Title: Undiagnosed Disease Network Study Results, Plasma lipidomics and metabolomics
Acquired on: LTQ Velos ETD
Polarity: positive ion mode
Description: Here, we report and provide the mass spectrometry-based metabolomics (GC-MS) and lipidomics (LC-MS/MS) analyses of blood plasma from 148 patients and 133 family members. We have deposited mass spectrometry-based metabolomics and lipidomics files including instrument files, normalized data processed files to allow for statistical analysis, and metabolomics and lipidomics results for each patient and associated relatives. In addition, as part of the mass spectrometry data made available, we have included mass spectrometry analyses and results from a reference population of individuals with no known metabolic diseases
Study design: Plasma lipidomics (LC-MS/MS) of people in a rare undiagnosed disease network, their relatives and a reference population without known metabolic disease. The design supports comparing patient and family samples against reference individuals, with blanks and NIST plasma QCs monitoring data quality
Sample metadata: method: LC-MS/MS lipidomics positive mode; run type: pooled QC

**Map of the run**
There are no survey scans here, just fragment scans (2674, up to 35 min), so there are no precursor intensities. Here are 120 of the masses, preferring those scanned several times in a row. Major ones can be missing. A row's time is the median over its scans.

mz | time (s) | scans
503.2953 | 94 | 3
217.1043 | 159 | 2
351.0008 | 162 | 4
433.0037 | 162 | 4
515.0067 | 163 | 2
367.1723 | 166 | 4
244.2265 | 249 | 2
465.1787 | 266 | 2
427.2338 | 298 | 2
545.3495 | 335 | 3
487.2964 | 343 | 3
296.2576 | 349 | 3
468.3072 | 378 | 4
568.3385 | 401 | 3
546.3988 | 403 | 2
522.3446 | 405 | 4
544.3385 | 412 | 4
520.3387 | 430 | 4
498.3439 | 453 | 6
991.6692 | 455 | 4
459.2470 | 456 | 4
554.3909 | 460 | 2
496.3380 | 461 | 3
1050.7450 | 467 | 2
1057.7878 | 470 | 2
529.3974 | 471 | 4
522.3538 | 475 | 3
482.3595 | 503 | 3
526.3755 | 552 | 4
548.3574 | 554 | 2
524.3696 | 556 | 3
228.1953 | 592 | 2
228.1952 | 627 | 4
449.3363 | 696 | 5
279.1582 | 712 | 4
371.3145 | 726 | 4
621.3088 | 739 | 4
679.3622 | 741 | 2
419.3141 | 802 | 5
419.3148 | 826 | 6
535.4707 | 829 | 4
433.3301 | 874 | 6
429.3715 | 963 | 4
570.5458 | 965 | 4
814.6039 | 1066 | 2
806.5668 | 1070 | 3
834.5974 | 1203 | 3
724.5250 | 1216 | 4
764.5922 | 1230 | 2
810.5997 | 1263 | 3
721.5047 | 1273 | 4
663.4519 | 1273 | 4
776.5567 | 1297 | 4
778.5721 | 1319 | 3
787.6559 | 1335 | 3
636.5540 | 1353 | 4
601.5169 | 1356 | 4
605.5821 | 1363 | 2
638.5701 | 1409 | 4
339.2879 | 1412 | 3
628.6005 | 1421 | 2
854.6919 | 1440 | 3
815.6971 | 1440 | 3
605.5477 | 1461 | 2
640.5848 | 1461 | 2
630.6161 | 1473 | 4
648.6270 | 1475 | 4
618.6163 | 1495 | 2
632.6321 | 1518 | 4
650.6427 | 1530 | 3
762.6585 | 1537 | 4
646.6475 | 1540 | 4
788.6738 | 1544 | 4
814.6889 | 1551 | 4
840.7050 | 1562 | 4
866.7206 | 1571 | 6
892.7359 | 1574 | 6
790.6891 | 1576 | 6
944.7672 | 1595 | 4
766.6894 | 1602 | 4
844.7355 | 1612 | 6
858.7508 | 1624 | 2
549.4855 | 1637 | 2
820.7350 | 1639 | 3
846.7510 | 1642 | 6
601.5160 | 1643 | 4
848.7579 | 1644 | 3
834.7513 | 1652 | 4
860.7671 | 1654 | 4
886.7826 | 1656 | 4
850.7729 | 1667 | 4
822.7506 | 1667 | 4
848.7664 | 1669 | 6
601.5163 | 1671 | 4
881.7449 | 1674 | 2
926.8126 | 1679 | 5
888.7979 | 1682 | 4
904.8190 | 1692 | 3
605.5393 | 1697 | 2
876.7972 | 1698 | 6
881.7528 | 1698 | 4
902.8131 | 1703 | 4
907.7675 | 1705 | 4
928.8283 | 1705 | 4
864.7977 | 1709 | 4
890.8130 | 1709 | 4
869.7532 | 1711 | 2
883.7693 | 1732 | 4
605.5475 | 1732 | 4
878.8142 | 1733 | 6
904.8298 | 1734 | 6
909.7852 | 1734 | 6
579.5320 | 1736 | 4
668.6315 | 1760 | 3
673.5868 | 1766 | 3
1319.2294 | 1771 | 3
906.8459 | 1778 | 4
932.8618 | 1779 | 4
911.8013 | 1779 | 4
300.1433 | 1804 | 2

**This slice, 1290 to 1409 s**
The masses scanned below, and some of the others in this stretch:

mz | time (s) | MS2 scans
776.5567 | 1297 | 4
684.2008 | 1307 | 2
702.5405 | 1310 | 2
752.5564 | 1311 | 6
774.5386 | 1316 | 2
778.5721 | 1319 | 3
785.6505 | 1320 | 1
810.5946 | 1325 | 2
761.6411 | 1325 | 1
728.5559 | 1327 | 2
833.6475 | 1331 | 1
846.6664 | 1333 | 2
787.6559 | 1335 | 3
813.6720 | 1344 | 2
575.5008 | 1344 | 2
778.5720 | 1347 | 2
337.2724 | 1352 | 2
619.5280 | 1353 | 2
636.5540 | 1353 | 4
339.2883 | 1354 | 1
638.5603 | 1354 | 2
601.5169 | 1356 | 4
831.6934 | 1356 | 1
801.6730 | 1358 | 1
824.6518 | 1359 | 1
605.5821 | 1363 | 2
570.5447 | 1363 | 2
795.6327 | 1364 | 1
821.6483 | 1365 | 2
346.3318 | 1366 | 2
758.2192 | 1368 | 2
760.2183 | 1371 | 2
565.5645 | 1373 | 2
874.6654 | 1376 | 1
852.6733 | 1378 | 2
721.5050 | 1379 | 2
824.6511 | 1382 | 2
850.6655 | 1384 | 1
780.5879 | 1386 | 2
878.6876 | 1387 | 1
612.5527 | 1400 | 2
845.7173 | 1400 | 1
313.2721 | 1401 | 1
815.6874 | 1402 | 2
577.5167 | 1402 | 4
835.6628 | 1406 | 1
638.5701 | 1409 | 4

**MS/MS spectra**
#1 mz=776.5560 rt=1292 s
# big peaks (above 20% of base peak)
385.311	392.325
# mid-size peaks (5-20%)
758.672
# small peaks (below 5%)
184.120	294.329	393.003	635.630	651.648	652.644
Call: Best ion formula, uncertain: C45H79NO7P+. This scan alone may not settle the call.

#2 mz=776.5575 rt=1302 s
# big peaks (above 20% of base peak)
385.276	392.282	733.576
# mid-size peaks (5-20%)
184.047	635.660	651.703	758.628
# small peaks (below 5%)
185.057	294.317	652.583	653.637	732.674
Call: Best ion formula, uncertain: C45H79NO7P+. This scan alone may not settle the call.
Peak assignments: 385.276: C28H35N+•

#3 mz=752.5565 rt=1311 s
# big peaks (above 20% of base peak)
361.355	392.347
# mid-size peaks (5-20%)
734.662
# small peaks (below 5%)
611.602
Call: Best ion formula, uncertain: C43H79NO7P+. This scan alone may not settle the call.

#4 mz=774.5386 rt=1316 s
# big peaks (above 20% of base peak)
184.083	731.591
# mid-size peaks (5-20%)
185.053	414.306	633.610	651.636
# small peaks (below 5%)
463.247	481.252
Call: Best ion formula, uncertain: C43H78NNaO7P+. This scan alone may not settle the call. Much of the strong signal is not assigned to this ion.

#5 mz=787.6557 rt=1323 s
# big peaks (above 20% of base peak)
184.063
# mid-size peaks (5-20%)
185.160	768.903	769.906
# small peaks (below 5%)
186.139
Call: A weak lead: SM 40:2;O2, C45H89N2O6P, [M+H]+. What was isolated is the M+2 isotope of that ion.

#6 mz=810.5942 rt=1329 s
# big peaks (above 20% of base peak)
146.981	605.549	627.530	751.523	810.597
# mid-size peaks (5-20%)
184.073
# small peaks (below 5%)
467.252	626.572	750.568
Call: Best ion formula, uncertain: C44H86NNaO8P+. This scan alone may not settle the call.
Peak assignments: 146.981: C2H5NaO4P+; 605.549: C39H73O4+; 627.530: C39H72NaO4+ (loss of C5H14NO4P); 751.523: C41H77NaO8P+ (loss of C3H9N); 810.597: C44H86NNaO8P+ (precursor)

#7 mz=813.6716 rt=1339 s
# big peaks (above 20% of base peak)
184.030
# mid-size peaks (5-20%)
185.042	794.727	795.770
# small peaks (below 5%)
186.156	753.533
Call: A weak lead: SM 42:3;O2, C47H91N2O6P, [M+H]+. What was isolated is the M+2 isotope of that ion.

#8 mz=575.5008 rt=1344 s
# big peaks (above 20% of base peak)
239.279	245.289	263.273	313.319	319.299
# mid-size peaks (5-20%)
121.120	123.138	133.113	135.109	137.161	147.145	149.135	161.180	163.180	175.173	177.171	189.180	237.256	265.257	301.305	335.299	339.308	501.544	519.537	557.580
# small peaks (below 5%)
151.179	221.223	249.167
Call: Best ion formula, uncertain: C37H67O4+.

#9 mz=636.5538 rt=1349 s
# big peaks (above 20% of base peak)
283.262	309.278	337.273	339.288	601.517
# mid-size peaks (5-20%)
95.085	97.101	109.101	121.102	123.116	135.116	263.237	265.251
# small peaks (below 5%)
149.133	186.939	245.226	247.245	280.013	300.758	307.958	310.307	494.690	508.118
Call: Fragments are those of a diacylglycerol. Mass fits DG 18:1_18:2, C39H70O5, as [M+NH4]+.
Peak assignments: 95.085: C7H11+; 97.101: C7H13+; 109.101: C8H13+; 121.102: C9H13+; 123.116: C9H15+; 135.116: C10H15+; 245.226: C18H29+; 263.237: C18H31O+; 283.262: C18H35O2+; 309.278: C20H37O2+; 337.273: C21H37O3+; 339.288: C21H39O3+; 601.517: C39H69O4+ (loss of H2O + NH3)

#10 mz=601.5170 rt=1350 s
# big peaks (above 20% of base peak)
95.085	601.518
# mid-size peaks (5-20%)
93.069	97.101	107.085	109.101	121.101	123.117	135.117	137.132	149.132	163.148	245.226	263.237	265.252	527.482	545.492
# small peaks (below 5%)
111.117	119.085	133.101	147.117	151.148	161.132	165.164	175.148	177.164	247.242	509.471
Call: Elutes with scan 9, and together they fit one molecule, C39H70O5, as [M+NH4]+ there and [M+H-H2O]+ here. That would make the ion C39H69O4+.
Peak assignments: 93.069: C7H9+; 95.085: C7H11+; 97.101: C7H13+; 107.085: C8H11+; 109.101: C8H13+; 111.117: C8H15+; 119.085: C9H11+; 121.101: C9H13+; 123.117: C9H15+; 133.101: C10H13+; 135.117: C10H15+; 137.132: C10H17+; 147.117: C11H15+; 149.132: C11H17+; 151.148: C11H19+; 161.132: C12H17+; 163.148: C12H19+; 165.164: C12H21+; 175.148: C13H19+; 177.164: C13H21+; 245.226: C18H29+; 247.242: C18H31+; 263.237: C18H31O+; 265.252: C18H33O+; 509.471: C36H61O+ (loss of C3H8O3); 527.482: C36H63O2+ (loss of C3H6O2); 545.492: C36H65O3+ (loss of C3H4O); 601.518: C39H69O4+ (precursor)

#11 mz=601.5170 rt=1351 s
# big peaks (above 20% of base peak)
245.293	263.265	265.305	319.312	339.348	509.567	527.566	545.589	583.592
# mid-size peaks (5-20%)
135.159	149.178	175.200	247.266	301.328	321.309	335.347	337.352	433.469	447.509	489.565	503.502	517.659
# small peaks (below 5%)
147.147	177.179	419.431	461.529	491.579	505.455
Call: Appears at about the same time as scan 9, and the two masses fit one molecule, C39H70O5, as [M+NH4]+ there and [M+H-H2O]+ here. The ion is then C39H69O4+.

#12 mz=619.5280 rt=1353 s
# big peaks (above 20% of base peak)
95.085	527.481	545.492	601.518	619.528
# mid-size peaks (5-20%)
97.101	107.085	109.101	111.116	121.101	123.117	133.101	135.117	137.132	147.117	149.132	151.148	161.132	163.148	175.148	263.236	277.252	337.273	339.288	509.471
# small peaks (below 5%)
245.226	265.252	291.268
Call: Elutes with scan 9, and the two masses fit one molecule, C39H70O5, as [M+NH4]+ there and [M+H]+ here. The ion is then C39H71O5+.
Peak assignments: 95.085: C7H11+; 97.101: C7H13+; 107.085: C8H11+; 109.101: C8H13+; 111.116: C8H15+; 121.101: C9H13+; 123.117: C9H15+; 133.101: C10H13+; 135.117: C10H15+; 137.132: C10H17+; 147.117: C11H15+; 149.132: C11H17+; 151.148: C11H19+; 161.132: C12H17+; 163.148: C12H19+; 175.148: C13H19+; 245.226: C18H29+; 263.236: C18H31O+; 265.252: C18H33O+; 277.252: C19H33O+; 291.268: C20H35O+; 337.273: C21H37O3+; 339.288: C21H39O3+; 509.471: C36H61O+; 527.481: C36H63O2+ (loss of C3H8O3); 545.492: C36H65O3+ (loss of C3H6O2); 601.518: C39H69O4+ (loss of H2O); 619.528: C39H71O5+ (precursor)

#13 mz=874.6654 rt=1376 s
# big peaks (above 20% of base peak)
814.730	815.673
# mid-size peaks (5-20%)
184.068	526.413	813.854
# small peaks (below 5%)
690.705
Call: Best ion formula, uncertain: C52H93NO7P+. This scan alone may not settle the call. Much of the strong signal is not assigned to this ion.

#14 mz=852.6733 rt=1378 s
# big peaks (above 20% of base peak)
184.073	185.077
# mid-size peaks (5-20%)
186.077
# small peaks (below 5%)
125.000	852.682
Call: Likely the lipid PC O-42:5 (C50H92NO7P, [M+H]+). What was isolated is the M+2 isotope of that ion.

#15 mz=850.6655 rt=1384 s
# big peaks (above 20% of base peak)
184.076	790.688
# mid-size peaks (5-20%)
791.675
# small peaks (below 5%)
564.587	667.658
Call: A weak lead: PC 42:3, C50H94NO8P, [M+H-H2O]+. This scan alone may not settle the call.
Peak assignments: 184.076: C12H10NO+

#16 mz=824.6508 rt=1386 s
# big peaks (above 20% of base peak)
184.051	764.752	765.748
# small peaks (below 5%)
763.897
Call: A weak lead: PC O-40:4, C48H90NO7P, [M+H]+. This scan alone may not settle the call.

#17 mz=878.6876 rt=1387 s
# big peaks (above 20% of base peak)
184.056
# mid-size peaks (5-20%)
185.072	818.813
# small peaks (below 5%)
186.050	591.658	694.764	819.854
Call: Best ion formula, uncertain: C52H95NO7P+. What was isolated is the M+2 isotope of that ion.

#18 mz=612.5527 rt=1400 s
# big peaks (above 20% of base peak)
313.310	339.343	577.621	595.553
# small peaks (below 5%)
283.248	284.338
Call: The ion is C37H74NO5+. Class: Glycerolipids. This scan alone may not settle the call.
Peak assignments: 313.310: C20H41O2+

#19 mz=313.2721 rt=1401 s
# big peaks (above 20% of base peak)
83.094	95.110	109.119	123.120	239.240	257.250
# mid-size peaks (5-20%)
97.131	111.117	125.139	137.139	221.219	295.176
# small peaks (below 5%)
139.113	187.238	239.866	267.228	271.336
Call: The ion is C19H37O3+. This scan alone may not settle the call. Much of the strong signal is not assigned to this ion.

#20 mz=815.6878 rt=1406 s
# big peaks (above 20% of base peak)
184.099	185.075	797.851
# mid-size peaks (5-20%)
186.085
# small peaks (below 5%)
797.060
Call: A weak lead: SM 42:2;O2, C47H93N2O6P, [M+H]+. What was isolated is the M+2 isotope of that ion.

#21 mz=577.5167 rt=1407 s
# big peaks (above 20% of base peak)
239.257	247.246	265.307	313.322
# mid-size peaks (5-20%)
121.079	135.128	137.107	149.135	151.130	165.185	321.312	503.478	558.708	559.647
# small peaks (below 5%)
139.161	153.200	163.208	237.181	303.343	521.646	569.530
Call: The ion is C37H69O4+. This scan alone may not settle the call.

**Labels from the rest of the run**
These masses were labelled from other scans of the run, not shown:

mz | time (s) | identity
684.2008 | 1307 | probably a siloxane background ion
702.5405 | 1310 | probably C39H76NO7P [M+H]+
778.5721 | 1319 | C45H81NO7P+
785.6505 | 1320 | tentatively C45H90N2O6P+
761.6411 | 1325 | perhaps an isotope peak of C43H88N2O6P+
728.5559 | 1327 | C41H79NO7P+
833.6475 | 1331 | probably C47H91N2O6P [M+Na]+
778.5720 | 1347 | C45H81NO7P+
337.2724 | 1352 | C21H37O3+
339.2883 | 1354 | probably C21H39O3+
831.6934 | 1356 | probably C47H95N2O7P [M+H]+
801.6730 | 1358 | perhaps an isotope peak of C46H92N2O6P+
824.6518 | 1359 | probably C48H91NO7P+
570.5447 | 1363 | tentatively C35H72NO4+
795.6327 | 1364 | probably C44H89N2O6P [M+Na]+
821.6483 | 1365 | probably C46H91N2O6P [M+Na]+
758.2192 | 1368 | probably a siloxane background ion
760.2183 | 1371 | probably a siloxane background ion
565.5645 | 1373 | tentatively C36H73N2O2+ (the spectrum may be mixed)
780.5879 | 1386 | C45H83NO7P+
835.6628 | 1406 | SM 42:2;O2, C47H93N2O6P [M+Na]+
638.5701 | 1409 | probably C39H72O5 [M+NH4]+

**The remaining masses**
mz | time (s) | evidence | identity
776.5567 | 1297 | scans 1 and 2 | tentatively C45H79NO7P+
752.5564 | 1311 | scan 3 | tentatively C43H79NO7P+
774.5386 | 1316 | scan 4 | tentatively C43H78NNaO7P+ (the spectrum may be mixed)
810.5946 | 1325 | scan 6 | tentatively C44H86NNaO8P+
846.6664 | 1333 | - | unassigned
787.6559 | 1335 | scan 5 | perhaps an isotope peak of C45H90N2O6P+
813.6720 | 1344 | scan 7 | perhaps an isotope peak of C47H92N2O6P+
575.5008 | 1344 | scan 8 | tentatively C37H67O4+
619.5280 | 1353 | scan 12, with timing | probably [M+H]+ of the molecule that gives 636.5540 (DG 18:1_18:2)
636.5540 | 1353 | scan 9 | DG 18:1_18:2, C39H70O5 [M+NH4]+
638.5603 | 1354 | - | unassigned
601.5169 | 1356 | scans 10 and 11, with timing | probably [M+H-H2O]+ of the molecule that gives 636.5540 (DG 18:1_18:2)
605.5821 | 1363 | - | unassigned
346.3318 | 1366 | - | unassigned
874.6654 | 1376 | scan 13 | tentatively C52H93NO7P+ (the spectrum may be mixed)
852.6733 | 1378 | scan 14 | perhaps an isotope peak of C50H93NO7P+
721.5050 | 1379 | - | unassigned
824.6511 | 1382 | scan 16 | tentatively PC O-40:4, C48H90NO7P [M+H]+
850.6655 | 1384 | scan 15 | tentatively PC 42:3, C50H94NO8P [M+H-H2O]+
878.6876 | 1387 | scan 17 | perhaps an isotope peak of C52H95NO7P+
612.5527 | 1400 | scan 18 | probably C37H74NO5+
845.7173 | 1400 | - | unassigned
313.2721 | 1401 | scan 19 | probably C19H37O3+ (the spectrum may be mixed)
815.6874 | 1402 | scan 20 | perhaps an isotope peak of C47H94N2O6P+
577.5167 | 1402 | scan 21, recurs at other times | probably C37H69O4+ (perhaps background, or a peak's tail)

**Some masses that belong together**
- At 1353 s, 3 masses probably come from one molecule, DG 18:1_18:2 (C39H70O5): 636.5540 [M+NH4]+, 619.5280 [M+H]+ and 601.5169 [M+H-H2O]+.